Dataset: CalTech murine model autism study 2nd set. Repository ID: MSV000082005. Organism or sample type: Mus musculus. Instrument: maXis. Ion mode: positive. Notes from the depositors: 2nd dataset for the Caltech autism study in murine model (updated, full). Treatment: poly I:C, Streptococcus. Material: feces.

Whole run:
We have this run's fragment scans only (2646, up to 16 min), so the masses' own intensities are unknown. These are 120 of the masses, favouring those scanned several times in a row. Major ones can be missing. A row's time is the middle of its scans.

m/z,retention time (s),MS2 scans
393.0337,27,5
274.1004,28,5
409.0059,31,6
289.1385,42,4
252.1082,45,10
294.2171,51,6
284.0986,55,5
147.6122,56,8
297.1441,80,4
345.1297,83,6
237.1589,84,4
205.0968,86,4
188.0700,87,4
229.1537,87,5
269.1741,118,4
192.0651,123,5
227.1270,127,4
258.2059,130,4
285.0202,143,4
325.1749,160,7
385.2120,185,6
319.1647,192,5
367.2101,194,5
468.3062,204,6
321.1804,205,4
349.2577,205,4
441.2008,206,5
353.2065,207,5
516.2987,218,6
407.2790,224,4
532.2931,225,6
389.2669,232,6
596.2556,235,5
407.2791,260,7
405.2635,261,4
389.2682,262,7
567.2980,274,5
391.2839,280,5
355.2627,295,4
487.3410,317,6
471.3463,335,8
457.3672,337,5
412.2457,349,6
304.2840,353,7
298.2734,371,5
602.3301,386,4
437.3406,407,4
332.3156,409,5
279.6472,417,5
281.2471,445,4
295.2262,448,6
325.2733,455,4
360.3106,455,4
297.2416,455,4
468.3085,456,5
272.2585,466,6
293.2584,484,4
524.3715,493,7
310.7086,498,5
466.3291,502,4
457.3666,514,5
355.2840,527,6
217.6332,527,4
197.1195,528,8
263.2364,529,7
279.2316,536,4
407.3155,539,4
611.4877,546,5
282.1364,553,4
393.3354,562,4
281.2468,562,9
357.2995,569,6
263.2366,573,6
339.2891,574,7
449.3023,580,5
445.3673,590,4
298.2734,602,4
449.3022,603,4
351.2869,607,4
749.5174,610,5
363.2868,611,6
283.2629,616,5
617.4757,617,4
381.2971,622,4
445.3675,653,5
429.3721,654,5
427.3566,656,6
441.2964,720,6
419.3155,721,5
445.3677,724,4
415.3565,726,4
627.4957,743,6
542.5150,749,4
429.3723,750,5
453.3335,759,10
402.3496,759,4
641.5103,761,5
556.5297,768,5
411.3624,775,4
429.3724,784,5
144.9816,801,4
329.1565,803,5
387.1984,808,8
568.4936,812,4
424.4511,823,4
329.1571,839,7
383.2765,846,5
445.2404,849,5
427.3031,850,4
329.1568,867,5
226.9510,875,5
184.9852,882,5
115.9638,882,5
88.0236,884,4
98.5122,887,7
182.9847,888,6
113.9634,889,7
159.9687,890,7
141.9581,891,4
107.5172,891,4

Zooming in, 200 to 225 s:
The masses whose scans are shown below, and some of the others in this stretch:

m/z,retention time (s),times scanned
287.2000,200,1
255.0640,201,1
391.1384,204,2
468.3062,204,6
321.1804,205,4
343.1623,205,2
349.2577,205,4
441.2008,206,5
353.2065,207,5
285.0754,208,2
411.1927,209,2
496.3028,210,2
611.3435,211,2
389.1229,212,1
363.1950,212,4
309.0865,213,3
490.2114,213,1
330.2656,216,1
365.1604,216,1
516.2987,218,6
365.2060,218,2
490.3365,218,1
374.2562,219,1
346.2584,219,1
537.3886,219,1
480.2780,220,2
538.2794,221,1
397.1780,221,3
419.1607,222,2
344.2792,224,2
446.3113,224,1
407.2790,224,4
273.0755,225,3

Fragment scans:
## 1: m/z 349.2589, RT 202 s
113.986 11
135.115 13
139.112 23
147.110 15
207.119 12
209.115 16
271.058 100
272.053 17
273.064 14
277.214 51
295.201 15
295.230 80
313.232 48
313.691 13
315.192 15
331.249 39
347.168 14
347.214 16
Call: Best ion formula, uncertain: C18H37O6+. A better scan would help confirm this. Some main peaks are unassigned, so the spectrum may be mixed.

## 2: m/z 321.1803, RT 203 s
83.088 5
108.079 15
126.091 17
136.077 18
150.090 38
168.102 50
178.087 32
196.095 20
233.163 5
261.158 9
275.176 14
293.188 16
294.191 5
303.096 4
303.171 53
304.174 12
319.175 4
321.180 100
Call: The ion is C17H25N2O4+. A better scan would help confirm this.

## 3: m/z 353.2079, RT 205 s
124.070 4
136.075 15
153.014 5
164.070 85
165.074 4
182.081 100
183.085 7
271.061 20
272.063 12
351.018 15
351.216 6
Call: Best ion formula, uncertain: C18H29N2O5+. A better scan would help confirm this. (p = 0.87).
Peak assignments:
  136.075: C8H10NO+
  164.070: C9H10NO2+
  182.081: C9H12NO3+

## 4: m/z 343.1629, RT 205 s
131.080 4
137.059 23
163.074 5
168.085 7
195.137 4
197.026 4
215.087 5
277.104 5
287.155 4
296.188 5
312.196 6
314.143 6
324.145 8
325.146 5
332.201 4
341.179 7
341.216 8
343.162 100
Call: The ion is C17H24N2NaO4+. This ion alone may not settle the call.

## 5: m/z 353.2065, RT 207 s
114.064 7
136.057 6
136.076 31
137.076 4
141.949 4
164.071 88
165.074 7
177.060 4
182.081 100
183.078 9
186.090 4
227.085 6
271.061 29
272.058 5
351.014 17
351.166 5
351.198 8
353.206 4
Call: C18H29N2O5+; most likely C18H28N2O5 as [M+H]+. No structure assigned. (p = 0.76).
Ranked candidates for C18H28N2O5 [M+H]+:
  CC(C)(C)OC(=O)NC(C=CC(=O)OC1CCC1)CC1CCNC1=O (20%)
  not listed (80%)
Peak assignments:
  136.076: C8H10NO+
  164.071: C9H10NO2+
  182.081: C9H12NO3+
  353.206: C18H29N2O5+ precursor

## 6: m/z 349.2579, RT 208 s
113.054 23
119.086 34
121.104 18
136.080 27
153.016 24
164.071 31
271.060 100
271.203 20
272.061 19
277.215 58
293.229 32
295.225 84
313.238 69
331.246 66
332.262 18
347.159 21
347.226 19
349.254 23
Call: Best ion formula, uncertain: C18H37O6+. Some main peaks are unassigned, so the spectrum may be mixed.

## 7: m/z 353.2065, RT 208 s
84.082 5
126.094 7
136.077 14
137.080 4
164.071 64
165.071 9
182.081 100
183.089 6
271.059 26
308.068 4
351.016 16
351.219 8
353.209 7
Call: Best ion formula, uncertain: C18H29N2O5+. A better scan would help confirm this. (p = 0.88).
Peak assignments:
  164.071: C9H10NO2+
  182.081: C9H12NO3+
  353.209: C18H29N2O5+ precursor

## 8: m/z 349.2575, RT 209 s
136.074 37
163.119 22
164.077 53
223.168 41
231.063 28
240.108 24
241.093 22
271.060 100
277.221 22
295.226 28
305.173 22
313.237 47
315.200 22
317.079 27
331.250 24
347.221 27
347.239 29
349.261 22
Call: The ion is C18H37O6+. A better scan would help confirm this. Some main peaks are unassigned, so the spectrum may be mixed.

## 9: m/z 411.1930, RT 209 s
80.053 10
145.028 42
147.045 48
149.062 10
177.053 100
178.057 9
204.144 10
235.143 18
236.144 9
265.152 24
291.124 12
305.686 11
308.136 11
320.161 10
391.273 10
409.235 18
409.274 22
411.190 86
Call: C23H27N2O5+; most likely C23H26N2O5 as [M+H]+. No structure assigned. A better scan would help confirm this. (p = 0.74).
Ranked candidates for C23H26N2O5 [M+H]+:
  COc1cc(C=CC(=O)NCCCCNC(=O)C=Cc2ccc(O)cc2)ccc1O (27%)
  COc1ccc(C=CC(=O)NCCCCNC(=O)C=Cc2cccc(O)c2)cc1O (6%)
  Coumaroyl feruloylputrescine, COc1cc(C=CC(=O)N(CCCCN)C(=O)C=Cc2ccc(O)cc2)ccc1O (3%)
  not listed (64%)
Peak assignments:
  145.028: C9H5O2+
  147.045: C9H7O2+
  177.053: C10H9O3+
  235.143: C13H19N2O2+
  236.144: C17H18N+
  291.124: C19H17NO2+•
  308.136: C15H20N2O5+•
  411.190: C23H27N2O5+ precursor

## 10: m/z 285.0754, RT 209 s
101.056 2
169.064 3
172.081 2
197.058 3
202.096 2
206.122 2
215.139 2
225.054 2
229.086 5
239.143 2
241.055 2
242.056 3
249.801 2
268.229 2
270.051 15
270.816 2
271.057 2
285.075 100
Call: C16H13O5+; most likely C16H12O5 as [M+H]+. No structure assigned. (p = 0.71).
Peak assignments:
  169.064: C12H9O+
  225.054: C14H9O3+ (C2H4O2 lost)
  229.086: C14H13O3+ (C2O2 lost)
  242.056: C14H10O4+•
  270.051: C15H10O5+•
  285.075: C16H13O5+ precursor

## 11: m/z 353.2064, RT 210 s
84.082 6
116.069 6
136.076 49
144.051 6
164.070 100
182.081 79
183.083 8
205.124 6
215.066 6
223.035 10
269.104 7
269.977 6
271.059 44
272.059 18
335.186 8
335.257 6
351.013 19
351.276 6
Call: The ion is C18H29N2O5+. (p = 0.90).
Peak assignments:
  136.076: C8H10NO+
  164.070: C9H10NO2+
  182.081: C9H12NO3+
  215.066: C8H11N2O5+

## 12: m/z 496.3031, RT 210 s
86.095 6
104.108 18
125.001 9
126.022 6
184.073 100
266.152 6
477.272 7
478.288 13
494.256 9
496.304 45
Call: Tentatively the lipid PC 15:0 (C23H46NO8P, [M+H]+). (p = 0.72).
Peak assignments:
  86.095: C5H12N+
  104.108: C5H14NO+
  184.073: C5H15NO4P+
  266.152: C11H25NO4P+
  496.304: C23H47NO8P+ precursor

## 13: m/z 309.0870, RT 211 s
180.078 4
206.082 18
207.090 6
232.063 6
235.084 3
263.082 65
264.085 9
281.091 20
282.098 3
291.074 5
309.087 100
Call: Tentatively Flazin, O=C(O)c1cc2c([nH]c3ccccc32)c(-c2ccc(CO)o2)n1 or a related isomer (C17H12N2O4, [M+H]+). (p = 0.52). Likely class: Harmala alkaloids.
Ranked candidates for C17H12N2O4 [M+H]+:
  Flazin, O=C(O)c1cc2c([nH]c3ccccc32)c(-c2ccc(CO)o2)n1 (47%)
  not listed (53%)
Peak assignments:
  263.082: C16H11N2O2+ (CH2O2 lost)
  281.091: C16H13N2O3+ (CO lost)
  309.087: C17H13N2O4+ precursor

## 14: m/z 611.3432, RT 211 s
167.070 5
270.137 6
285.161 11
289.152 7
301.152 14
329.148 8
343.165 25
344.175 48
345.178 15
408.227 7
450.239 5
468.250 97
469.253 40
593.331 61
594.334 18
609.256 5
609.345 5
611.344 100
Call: C33H47N4O7+; most likely C33H46N4O7 as [M+H]+. No structure assigned. (p = 0.95). Likely class: Tetrapyrroles and derivatives.
Ranked candidates for C33H46N4O7 [M+H]+:
  CCC1C(C=C2NC(Cc3[nH]c(CC4NC(=O)C(C(C)O)=C4C)c(C)c3CCC(=O)O)=C(CCC(=O)O)C2C)NC(=O)C1C (6%)
  CC=C1C(O)NC(Cc2[nH]c(C=c3[nH]c(=C(O)C4NC(=O)C(C)C4CC)c(C)c3CCC(=O)O)c(CCC(=O)O)c2C)C1C (6%)
  not listed (88%)
Peak assignments:
  167.070: C9H11O3+
  301.152: C14H23NO6+•
  343.165: C19H23N2O4+
  344.175: C22H22N3O+
  408.227: C24H30N3O3+
  450.239: C26H32N3O4+
  593.331: C33H45N4O6+ (H2O lost)
  611.344: C33H47N4O7+ precursor

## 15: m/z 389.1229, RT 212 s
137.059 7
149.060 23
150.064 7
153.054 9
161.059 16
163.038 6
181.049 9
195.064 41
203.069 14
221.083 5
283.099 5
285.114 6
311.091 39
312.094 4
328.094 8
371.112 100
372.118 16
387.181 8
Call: C20H21O8+; most likely C20H20O8 as [M+H]+. No structure assigned. (p = 0.92).
Peak assignments:
  137.059: C8H9O2+
  149.060: C9H9O2+
  153.054: C8H9O3+
  161.059: C10H9O2+
  163.038: C9H7O3+
  181.049: C9H9O4+
  195.064: C10H11O4+
  203.069: C12H11O3+
  311.091: C18H15O5+ (C2H6O3 lost)
  371.112: C20H19O7+ (H2O lost)
  372.118: C20H20O7+•

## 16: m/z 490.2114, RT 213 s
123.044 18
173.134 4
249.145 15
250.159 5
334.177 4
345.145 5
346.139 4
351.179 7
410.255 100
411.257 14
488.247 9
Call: Precursor loses SO3 to 410.255. Fragments with one fitting formula: 123.044 C7H7O2+.

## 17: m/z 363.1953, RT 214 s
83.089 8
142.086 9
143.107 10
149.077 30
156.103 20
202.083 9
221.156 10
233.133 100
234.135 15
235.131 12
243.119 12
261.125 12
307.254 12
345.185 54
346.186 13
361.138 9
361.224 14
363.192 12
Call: Best ion formula, uncertain: C24H27O3+. (p = 0.58).
Peak assignments:
  143.107: C8H15O2+
  233.133: C18H17+
  345.185: C24H25O2+ (H2O lost)
  363.192: C24H27O3+ precursor

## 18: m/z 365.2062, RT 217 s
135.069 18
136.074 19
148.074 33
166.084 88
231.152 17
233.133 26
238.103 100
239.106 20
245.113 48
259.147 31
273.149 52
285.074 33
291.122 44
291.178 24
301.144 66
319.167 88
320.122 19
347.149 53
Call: Best ion formula, uncertain: C19H29N2O5+. A better scan would help confirm this.

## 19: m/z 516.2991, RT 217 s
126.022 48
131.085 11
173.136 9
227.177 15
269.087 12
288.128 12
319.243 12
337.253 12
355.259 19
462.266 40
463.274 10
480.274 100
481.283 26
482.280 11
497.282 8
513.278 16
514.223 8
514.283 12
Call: The ion is C26H46NO7S+.

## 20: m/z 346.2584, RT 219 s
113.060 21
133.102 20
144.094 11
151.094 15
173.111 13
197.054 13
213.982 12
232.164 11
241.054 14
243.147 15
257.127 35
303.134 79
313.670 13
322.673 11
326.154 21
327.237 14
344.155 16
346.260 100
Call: Fragments with one fitting formula: 133.102 C10H13+, 113.060 C6H9O2+.

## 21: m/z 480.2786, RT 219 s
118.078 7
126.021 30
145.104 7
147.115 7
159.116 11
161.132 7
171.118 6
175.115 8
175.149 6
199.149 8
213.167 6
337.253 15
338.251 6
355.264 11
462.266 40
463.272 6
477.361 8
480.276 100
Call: Best ion formula, uncertain: C26H42NO5S+. (p = 0.87). Likely class: Steroids and steroid derivatives.
Peak assignments:
  118.078: C9H10+•
  126.021: C2H8NO3S+
  145.104: C8H17S+
  161.132: C12H17+
  175.115: C9H19OS+
  213.167: C13H25S+
  337.253: C24H33O+
  338.251: C20H36NOS+
  355.264: C24H35O2+
  462.266: C26H40NO4S+ (H2O lost)
  480.276: C26H42NO5S+ precursor

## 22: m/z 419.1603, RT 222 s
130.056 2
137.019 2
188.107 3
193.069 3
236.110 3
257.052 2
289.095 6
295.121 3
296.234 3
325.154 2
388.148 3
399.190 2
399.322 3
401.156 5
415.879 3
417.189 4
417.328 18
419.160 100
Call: The ion is C19H28N2NaO5S+. This ion alone may not settle the call.

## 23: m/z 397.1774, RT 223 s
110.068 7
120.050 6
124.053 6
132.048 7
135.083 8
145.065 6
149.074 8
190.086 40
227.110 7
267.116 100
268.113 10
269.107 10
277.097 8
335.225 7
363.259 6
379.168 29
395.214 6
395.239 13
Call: C19H29N2O5S+; most likely C19H28N2O5S as [M+H]+. No structure assigned. A better scan would help confirm this. (p = 0.90).
Ranked candidates for C19H28N2O5S [M+H]+:
  CC(C)(CO)C(O)C(=O)NCCC(=O)NCCSC(=O)Cc1ccccc1 (in silico) (17%)
  not listed (83%)
Peak assignments:
  132.048: C5H10NOS+
  135.083: C6H15OS+
  145.065: C10H9O+
  149.074: C5H13N2OS+
  190.086: C11H12NO2+
  227.110: C12H19O2S+
  267.116: C13H19N2O2S+
  268.113: C14H20O3S+•
  379.168: C19H27N2O4S+ (H2O lost)

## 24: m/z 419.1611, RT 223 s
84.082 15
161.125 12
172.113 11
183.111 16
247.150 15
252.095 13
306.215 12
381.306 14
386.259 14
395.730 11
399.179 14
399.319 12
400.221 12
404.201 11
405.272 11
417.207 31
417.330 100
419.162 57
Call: Comes out with scan 23, and the two masses fit one molecule, C19H28N2O5S, as [M+H]+ there and [M+Na]+ here. That would make the ion C19H28N2NaO5S+.

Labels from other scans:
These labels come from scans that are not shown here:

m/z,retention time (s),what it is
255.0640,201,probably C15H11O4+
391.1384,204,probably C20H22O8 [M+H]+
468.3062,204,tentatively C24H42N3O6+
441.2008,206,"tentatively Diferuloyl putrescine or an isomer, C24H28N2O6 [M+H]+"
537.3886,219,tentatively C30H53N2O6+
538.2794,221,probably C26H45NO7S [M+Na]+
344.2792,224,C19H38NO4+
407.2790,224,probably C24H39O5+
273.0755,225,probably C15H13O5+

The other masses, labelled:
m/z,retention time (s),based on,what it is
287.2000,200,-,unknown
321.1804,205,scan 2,probably C17H25N2O4+
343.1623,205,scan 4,probably C17H24N2NaO4+
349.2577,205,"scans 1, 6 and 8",tentatively C18H37O6+ (the spectrum may be mixed)
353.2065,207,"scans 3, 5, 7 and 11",probably C18H28N2O5 [M+H]+
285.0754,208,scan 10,probably C16H12O5 [M+H]+
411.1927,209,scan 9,probably C23H26N2O5 [M+H]+
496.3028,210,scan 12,"tentatively PC 15:0, C23H46NO8P [M+H]+"
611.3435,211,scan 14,probably C33H46N4O7 [M+H]+
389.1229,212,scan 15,probably C20H20O8 [M+H]+
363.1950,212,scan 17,tentatively C24H27O3+
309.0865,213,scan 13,"tentatively Flazin or an isomer, C17H12N2O4 [M+H]+"
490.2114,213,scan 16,unknown
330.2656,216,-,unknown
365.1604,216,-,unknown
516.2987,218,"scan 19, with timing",probably [M+H]+ of the molecule that gives 538.2794 (C26H45NO7S)
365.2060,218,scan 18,tentatively C19H29N2O5+
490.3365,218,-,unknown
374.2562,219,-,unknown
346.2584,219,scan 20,unknown
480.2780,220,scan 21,tentatively C26H42NO5S+
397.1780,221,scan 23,probably C19H28N2O5S [M+H]+
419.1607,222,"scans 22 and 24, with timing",probably [M+Na]+ of the molecule that gives 397.1780 (C19H28N2O5S)
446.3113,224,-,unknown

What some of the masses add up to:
- At 221 s, 2 masses probably come from one molecule, C26H45NO7S: 538.2794 [M+Na]+ and 516.2987 [M+H]+.
- At 221 s, 2 masses probably come from one molecule, C19H28N2O5S: 397.1780 [M+H]+ and 419.1607 [M+Na]+.